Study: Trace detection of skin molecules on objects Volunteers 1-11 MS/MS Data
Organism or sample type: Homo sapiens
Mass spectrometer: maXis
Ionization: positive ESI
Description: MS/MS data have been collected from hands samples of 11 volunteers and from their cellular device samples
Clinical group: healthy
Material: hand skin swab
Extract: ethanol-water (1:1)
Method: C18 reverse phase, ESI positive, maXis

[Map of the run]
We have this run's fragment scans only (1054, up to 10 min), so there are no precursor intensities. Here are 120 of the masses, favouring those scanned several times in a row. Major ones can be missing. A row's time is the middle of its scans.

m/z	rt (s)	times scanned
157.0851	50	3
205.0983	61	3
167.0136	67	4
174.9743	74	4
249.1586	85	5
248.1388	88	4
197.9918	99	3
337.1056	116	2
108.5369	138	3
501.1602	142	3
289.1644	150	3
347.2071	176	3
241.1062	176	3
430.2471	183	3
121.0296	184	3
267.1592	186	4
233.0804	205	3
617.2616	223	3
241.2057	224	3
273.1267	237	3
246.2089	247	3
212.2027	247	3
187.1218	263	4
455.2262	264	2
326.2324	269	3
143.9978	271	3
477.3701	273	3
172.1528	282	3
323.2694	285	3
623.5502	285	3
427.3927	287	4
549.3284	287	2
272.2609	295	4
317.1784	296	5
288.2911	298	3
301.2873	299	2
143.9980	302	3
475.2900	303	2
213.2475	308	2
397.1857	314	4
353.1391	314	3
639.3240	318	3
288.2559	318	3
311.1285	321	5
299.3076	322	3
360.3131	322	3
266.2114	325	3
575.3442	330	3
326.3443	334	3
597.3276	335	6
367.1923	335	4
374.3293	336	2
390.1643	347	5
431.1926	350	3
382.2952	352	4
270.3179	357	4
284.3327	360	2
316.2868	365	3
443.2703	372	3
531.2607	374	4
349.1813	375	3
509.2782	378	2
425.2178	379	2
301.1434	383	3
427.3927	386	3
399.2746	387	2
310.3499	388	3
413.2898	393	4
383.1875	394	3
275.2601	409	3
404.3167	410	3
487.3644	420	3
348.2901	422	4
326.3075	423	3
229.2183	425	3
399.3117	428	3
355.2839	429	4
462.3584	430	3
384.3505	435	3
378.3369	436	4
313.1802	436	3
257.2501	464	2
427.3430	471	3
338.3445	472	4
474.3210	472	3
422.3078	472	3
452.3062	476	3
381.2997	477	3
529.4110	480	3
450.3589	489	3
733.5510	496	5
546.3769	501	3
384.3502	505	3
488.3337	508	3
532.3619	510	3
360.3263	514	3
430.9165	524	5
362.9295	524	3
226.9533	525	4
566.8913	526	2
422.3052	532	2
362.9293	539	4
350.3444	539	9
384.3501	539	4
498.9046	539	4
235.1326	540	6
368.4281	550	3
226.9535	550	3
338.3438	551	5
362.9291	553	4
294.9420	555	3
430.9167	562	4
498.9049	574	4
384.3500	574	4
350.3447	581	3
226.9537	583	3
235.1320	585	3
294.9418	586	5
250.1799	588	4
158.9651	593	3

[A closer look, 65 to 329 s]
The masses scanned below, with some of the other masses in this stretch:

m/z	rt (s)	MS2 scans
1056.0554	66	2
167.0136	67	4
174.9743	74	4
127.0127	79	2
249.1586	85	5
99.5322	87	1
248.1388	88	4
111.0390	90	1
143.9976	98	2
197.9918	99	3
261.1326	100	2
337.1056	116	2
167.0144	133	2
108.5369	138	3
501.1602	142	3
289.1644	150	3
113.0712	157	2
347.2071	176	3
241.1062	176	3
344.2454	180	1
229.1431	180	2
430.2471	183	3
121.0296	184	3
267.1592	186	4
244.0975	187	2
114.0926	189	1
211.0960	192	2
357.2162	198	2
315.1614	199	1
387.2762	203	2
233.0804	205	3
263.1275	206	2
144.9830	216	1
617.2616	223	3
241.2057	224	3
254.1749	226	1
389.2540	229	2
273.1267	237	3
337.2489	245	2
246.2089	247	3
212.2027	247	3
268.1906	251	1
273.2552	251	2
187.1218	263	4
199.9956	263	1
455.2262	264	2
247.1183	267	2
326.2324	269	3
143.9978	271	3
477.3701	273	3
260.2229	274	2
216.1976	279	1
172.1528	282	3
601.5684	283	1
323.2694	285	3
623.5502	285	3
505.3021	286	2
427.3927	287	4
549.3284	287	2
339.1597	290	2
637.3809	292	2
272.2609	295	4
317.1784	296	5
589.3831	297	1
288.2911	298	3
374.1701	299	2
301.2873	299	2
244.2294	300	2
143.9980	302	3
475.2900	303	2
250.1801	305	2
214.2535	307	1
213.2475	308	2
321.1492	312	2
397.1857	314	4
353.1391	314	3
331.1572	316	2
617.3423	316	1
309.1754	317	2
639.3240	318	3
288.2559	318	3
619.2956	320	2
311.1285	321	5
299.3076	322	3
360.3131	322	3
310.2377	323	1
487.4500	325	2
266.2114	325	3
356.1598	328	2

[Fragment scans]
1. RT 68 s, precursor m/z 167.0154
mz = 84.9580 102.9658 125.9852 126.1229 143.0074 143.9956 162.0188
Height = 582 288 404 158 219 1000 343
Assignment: Reads as manganese adduct ion (MnC6H10NO+).

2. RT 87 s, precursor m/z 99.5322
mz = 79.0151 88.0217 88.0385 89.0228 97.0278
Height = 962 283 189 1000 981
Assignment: No confident match or formula.

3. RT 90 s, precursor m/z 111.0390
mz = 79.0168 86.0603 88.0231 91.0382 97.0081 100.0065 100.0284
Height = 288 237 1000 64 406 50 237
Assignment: Unassigned.

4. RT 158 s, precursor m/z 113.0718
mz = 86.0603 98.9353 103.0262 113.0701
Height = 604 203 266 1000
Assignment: C5H9N2O+; most likely C5H8N2O as [M+H]+. No structure assigned.
Peak formulas, by exact mass:
  86.0603 = C4H8NO+ loss of HCN
  113.0701 = C5H9N2O+ precursor

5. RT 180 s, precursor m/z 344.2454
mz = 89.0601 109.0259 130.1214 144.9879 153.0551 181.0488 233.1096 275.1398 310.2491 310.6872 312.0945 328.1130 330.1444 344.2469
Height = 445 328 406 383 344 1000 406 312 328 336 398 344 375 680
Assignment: No confident match or formula.

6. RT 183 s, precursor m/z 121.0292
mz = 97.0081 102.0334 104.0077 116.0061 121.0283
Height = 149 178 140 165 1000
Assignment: Composition C7H5O2+; not identified further. Another ion of the same compound would help confirm this.

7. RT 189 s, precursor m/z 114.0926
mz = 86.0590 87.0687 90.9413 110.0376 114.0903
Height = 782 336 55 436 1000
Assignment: C6H12NO+; most likely C6H11NO as [M+H]+. No structure assigned.
Peak formulas, by exact mass:
  86.0590 = C4H8NO+ loss of C2H4
  114.0903 = C6H12NO+ precursor
Candidates for C6H11NO [M+H]+, with the chance of each:
  1-Ethyl-2-pyrrolidinone, CCN1CCCC1=O (0.28)
  1-(azetidin-1-yl)propan-2-one, CC(=O)CN1CCC1 (0.03)
  something else (0.69)

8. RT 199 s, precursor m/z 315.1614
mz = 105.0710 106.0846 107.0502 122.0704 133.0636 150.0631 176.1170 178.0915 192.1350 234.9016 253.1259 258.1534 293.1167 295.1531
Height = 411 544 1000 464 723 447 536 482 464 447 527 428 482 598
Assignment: C19H23O4+; most likely C19H22O4 as [M+H]+. No structure assigned. Much of the strong signal is not assigned to this ion.

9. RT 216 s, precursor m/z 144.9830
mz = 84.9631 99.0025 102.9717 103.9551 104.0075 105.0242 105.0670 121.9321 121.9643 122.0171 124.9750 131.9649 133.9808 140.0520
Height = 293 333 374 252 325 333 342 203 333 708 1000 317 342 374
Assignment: Neutral losses: HF to 124.9750, C2H2O to 102.9717.

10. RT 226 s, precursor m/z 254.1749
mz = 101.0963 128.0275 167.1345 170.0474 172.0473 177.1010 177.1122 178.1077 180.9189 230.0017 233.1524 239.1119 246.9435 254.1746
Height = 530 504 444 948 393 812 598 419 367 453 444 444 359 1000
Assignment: Best ion formula, uncertain: C12H25NNaO3+. Another ion of the same compound would help confirm this.

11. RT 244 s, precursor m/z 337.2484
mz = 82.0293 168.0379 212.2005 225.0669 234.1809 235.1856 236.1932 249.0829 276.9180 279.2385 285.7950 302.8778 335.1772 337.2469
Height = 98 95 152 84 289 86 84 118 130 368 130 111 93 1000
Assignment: Composition C17H34N2NaO3+; not identified further. Another ion of the same compound would help confirm this.

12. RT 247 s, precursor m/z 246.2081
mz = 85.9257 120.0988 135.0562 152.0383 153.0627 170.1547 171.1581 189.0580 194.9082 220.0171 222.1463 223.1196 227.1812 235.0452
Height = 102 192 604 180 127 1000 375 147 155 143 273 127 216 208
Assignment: Best ion formula, uncertain: C13H28NO3+. A better scan would help confirm this. Much of the strong signal is not assigned to this ion.

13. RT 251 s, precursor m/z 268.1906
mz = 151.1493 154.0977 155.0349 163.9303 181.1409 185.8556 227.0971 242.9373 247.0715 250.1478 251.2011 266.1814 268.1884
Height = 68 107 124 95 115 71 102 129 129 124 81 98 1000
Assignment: Best ion formula, uncertain: C13H27NNaO3+. Another ion of the same compound would help confirm this.

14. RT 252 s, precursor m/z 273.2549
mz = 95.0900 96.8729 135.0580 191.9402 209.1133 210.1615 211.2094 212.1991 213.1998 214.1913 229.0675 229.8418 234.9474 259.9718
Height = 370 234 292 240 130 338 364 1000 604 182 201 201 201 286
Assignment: Best ion formula, uncertain: C15H33N2O2+. A better scan would help confirm this. Much of the strong signal is not assigned to this ion.

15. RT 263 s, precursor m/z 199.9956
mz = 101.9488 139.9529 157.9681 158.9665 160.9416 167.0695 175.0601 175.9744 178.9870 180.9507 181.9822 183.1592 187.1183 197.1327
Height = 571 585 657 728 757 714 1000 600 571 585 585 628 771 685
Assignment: Neutral losses: H2O to 181.9822.

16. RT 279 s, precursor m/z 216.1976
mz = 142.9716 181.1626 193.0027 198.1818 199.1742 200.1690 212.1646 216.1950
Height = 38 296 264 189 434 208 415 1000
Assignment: Composition C12H26NO2+; not identified further.

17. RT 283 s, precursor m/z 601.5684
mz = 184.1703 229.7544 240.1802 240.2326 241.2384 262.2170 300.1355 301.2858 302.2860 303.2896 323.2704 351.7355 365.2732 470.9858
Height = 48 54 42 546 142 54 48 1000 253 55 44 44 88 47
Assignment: Composition C34H73N4O4+; not identified further.
Peak formulas, by exact mass:
  184.1703 = C11H22NO+
  240.2326 = C15H30NO+
  262.2170 = C17H28NO+
  301.2858 = C17H37N2O2+
  302.2860 = C21H36N+
  323.2704 = C19H35N2O2+

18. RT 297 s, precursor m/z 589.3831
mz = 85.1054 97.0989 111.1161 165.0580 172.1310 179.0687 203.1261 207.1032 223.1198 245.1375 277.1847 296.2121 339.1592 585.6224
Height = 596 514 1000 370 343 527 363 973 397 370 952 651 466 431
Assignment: Composition C28H61O8S2+; not identified further. A better scan would help confirm this.

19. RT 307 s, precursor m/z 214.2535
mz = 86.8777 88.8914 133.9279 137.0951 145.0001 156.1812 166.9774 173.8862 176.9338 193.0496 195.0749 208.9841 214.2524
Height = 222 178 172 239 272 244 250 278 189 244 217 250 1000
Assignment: Best ion formula, uncertain: C14H32N+. A better scan would help confirm this.

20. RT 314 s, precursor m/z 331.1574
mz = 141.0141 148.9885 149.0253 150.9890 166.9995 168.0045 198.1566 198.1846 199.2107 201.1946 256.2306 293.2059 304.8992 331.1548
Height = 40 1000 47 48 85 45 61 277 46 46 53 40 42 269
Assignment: Best ion formula, uncertain: C14H28NaO5S+.
Peak formulas, by exact mass:
  148.9885 = C2H6NaO4S+
  331.1548 = C14H28NaO5S+ precursor
Candidates for C14H28O5S [M+Na]+, with the chance of each:
  2-dodecanoyloxyethanesulfonic acid, CCCCCCCCCCCC(=O)OCCS(=O)(=O)O (0.38)
  something else (0.62)

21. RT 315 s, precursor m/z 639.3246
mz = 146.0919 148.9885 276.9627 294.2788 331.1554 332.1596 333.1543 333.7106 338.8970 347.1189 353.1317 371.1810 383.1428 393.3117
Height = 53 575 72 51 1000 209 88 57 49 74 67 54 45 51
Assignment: Best ion formula, uncertain: C28H56NaO10S2+. A better scan would help confirm this.
Peak formulas, by exact mass:
  148.9885 = C2H6NaO4S+
  347.1189 = C12H27O7S2+

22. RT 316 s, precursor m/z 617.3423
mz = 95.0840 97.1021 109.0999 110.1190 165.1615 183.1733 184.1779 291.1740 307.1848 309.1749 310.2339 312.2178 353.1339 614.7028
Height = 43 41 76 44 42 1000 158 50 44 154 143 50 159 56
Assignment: Composition C28H57O10S2+; not identified further. A better scan would help confirm this.
Peak formulas, by exact mass:
  97.1021 = C7H13+
  183.1733 = C12H23O+
  291.1740 = C21H23O+
  309.1749 = C14H29O5S+

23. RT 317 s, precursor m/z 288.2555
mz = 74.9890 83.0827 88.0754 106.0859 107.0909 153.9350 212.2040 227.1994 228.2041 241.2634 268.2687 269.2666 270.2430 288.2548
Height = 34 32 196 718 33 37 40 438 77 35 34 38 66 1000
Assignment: [M+H]+ of C16H33NO3; probably Lauryl diethanolamide, CCCCCCCCCCCC(=O)N(CCO)CCO or a near isomer. A better scan would help confirm this.
Peak formulas, by exact mass:
  88.0754 = C4H10NO+
  106.0859 = C4H12NO2+
  227.1994 = C14H27O2+ loss of C2H7NO
  270.2430 = C16H32NO2+ loss of H2O
  288.2548 = C16H34NO3+ precursor
Candidates for C16H33NO3 [M+H]+, with the chance of each:
  Lauryl diethanolamide, CCCCCCCCCCCC(=O)N(CCO)CCO (0.36)
  something else (0.64)

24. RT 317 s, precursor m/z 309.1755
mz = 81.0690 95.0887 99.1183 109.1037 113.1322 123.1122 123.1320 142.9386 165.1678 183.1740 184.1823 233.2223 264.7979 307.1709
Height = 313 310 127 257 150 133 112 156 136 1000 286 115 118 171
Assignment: Best ion formula, uncertain: C14H29O5S+.
Peak formulas, by exact mass:
  81.0690 = C6H9+
  113.1322 = C8H17+
  183.1740 = C12H23O+
Candidates for C14H28O5S [M+H]+, with the chance of each:
  2-dodecanoyloxyethanesulfonic acid, CCCCCCCCCCCC(=O)OCCS(=O)(=O)O (0.46)
  something else (0.54)

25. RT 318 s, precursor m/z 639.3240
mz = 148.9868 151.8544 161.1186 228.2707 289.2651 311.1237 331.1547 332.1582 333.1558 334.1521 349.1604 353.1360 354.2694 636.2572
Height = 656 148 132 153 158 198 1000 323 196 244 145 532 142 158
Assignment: Best ion formula, uncertain: C28H56NaO10S2+. A better scan would help confirm this.

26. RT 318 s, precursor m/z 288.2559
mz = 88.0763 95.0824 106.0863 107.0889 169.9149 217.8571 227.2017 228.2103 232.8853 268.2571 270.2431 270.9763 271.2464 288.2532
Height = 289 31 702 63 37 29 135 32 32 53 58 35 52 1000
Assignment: [M+H]+ of C16H33NO3; probably Lauryl diethanolamide, CCCCCCCCCCCC(=O)N(CCO)CCO or a near isomer. A better scan would help confirm this.
Peak formulas, by exact mass:
  88.0763 = C4H10NO+
  106.0863 = C4H12NO2+
  227.2017 = C14H27O2+ loss of C2H7NO
  270.2431 = C16H32NO2+ loss of H2O
  288.2532 = C16H34NO3+ precursor
Candidates for C16H33NO3 [M+H]+, with the chance of each:
  Lauryl diethanolamide, CCCCCCCCCCCC(=O)N(CCO)CCO (0.36)
  something else (0.64)

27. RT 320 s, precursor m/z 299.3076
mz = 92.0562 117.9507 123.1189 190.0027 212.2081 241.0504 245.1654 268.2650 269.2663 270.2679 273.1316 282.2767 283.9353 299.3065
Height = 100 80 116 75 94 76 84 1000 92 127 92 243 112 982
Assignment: [M+H]+ of C18H38N2O; probably N-(4-aminobutyl)tetradecanamide, CCCCCCCCCCCCCC(=O)NCCCCN or a near isomer.
Peak formulas, by exact mass:
  268.2650 = C17H34NO+ loss of CH5N
  299.3065 = C18H39N2O+ precursor

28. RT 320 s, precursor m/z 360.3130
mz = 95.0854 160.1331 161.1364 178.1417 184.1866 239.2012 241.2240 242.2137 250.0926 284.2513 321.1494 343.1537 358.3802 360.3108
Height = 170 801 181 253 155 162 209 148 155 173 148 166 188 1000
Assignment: Best ion formula, uncertain: C20H42NO4+. Much of the strong signal is not assigned to this ion.

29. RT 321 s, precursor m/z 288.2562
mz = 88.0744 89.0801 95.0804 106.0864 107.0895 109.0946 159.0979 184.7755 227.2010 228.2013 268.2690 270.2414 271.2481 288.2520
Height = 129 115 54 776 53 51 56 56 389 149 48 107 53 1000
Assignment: [M+H]+ of C16H33NO3; probably Lauryl diethanolamide, CCCCCCCCCCCC(=O)N(CCO)CCO or a near isomer. A better scan would help confirm this.
Peak formulas, by exact mass:
  106.0864 = C4H12NO2+
  227.2010 = C14H27O2+ loss of C2H7NO
  270.2414 = C16H32NO2+ loss of H2O
  288.2520 = C16H34NO3+ precursor
Candidates for C16H33NO3 [M+H]+, with the chance of each:
  Lauryl diethanolamide, CCCCCCCCCCCC(=O)N(CCO)CCO (0.36)
  something else (0.64)

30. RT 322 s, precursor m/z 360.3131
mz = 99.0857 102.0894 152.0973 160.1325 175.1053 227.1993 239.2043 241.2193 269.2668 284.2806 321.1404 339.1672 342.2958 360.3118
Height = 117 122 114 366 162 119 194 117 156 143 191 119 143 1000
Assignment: Best ion formula, uncertain: C20H42NO4+.

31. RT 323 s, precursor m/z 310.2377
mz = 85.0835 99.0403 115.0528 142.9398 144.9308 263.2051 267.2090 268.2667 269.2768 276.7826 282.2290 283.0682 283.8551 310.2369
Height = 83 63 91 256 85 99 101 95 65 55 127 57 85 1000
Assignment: Appears at about the same time as scan 23, and the two masses fit one molecule, C16H33NO3, as [M+H]+ there and [M+Na]+ here. The ion is then C16H33NNaO3+.

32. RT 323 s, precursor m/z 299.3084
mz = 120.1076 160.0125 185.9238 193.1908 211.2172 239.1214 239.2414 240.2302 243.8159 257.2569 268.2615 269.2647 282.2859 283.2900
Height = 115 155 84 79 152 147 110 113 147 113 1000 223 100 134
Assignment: Candidate ion formulas, none certain: C18H39N2O+, score 0.12.

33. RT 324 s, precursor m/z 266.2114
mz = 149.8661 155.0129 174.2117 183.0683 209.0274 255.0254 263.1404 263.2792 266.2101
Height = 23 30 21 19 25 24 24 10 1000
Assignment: Composition C14H29NNaO2+; not identified further. Another ion of the same compound would help confirm this.

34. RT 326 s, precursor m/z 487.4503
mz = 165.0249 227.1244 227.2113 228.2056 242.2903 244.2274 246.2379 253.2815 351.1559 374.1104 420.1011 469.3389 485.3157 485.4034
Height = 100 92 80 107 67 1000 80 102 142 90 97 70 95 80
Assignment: Best ion formula, uncertain: C28H59N2O4+. Another ion of the same compound would help confirm this.
Peak formulas, by exact mass:
  227.2113 = C13H27N2O+
  244.2274 = C14H30NO2+

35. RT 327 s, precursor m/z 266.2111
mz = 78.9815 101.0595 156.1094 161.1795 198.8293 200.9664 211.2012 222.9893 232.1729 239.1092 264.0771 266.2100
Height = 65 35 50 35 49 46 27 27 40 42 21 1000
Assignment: Composition C14H29NNaO2+; not identified further. Another ion of the same compound would help confirm this.

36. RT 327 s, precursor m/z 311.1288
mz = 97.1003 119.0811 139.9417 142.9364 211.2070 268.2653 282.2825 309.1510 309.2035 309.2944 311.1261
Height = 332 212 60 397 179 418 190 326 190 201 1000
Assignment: Unassigned.

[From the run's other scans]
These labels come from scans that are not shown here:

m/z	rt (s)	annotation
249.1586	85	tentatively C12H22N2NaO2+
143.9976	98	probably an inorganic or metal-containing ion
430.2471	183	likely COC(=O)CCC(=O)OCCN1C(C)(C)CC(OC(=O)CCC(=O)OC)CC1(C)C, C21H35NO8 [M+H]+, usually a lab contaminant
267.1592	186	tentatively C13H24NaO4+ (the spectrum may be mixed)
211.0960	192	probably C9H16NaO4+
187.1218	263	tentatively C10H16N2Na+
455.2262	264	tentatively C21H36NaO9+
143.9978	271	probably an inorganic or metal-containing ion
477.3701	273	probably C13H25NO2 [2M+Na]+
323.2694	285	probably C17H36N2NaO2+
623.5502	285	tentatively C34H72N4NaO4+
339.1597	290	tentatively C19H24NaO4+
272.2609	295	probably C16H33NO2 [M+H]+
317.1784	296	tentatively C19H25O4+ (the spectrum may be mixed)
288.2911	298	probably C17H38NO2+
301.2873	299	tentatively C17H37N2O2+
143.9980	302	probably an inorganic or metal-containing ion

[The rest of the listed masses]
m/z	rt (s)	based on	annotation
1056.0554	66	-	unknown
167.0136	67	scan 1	probably a manganese adduct ion
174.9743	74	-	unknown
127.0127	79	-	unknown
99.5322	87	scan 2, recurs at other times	unknown (perhaps background, or a peak's tail)
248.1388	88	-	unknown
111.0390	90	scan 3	unknown
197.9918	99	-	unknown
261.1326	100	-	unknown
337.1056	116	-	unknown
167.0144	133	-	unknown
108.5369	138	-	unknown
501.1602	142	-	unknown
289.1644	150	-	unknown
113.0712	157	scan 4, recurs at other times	probably C5H8N2O [M+H]+ (perhaps background, or a peak's tail)
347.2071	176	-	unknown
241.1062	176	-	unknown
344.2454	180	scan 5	unknown
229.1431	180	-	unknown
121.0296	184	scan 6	probably C7H5O2+
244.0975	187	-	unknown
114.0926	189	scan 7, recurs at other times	probably C6H11NO [M+H]+ (perhaps background, or a peak's tail)
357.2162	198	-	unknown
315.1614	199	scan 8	probably C19H22O4 [M+H]+ (the spectrum may be mixed)
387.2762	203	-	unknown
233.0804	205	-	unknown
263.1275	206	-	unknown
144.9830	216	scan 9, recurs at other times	unknown (perhaps background, or a peak's tail)
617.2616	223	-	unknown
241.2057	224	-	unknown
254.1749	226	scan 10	tentatively C12H25NNaO3+
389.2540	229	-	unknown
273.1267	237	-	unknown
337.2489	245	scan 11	probably C17H34N2NaO3+
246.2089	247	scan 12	tentatively C13H28NO3+ (the spectrum may be mixed)
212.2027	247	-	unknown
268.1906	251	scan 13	tentatively C13H27NNaO3+
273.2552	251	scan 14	tentatively C15H33N2O2+ (the spectrum may be mixed)
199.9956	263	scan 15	unknown
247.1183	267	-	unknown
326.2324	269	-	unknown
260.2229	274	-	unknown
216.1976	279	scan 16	probably C12H26NO2+
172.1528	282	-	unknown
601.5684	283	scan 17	C34H73N4O4+
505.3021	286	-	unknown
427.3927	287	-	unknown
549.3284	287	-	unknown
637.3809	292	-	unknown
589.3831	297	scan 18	probably C28H61O8S2+
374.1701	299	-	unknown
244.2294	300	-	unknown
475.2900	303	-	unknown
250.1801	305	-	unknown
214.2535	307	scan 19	tentatively C14H32N+
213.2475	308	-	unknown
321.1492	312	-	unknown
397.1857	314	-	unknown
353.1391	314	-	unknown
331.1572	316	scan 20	tentatively C14H28NaO5S+
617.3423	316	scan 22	probably C28H57O10S2+
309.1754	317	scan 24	tentatively C14H29O5S+
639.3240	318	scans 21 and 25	tentatively C28H56NaO10S2+
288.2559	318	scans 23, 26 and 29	likely Lauryl diethanolamide or an isomer, C16H33NO3 [M+H]+, usually a lab contaminant
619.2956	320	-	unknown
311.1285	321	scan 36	unknown
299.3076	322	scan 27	likely N-(4-aminobutyl)tetradecanamide or an isomer, C18H38N2O [M+H]+
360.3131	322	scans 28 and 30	tentatively C20H42NO4+ (the spectrum may be mixed)
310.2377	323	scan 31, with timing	probably [M+Na]+ of the molecule that gives 288.2559 (likely Lauryl diethanolamide or an isomer), usually a lab contaminant
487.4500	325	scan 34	tentatively C28H59N2O4+
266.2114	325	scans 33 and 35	probably C14H29NNaO2+
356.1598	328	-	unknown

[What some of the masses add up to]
- At 318 s, 2 masses probably come from one molecule, likely Lauryl diethanolamide or an isomer (C16H33NO3), usually a lab contaminant: 288.2559 [M+H]+ and 310.2377 [M+Na]+.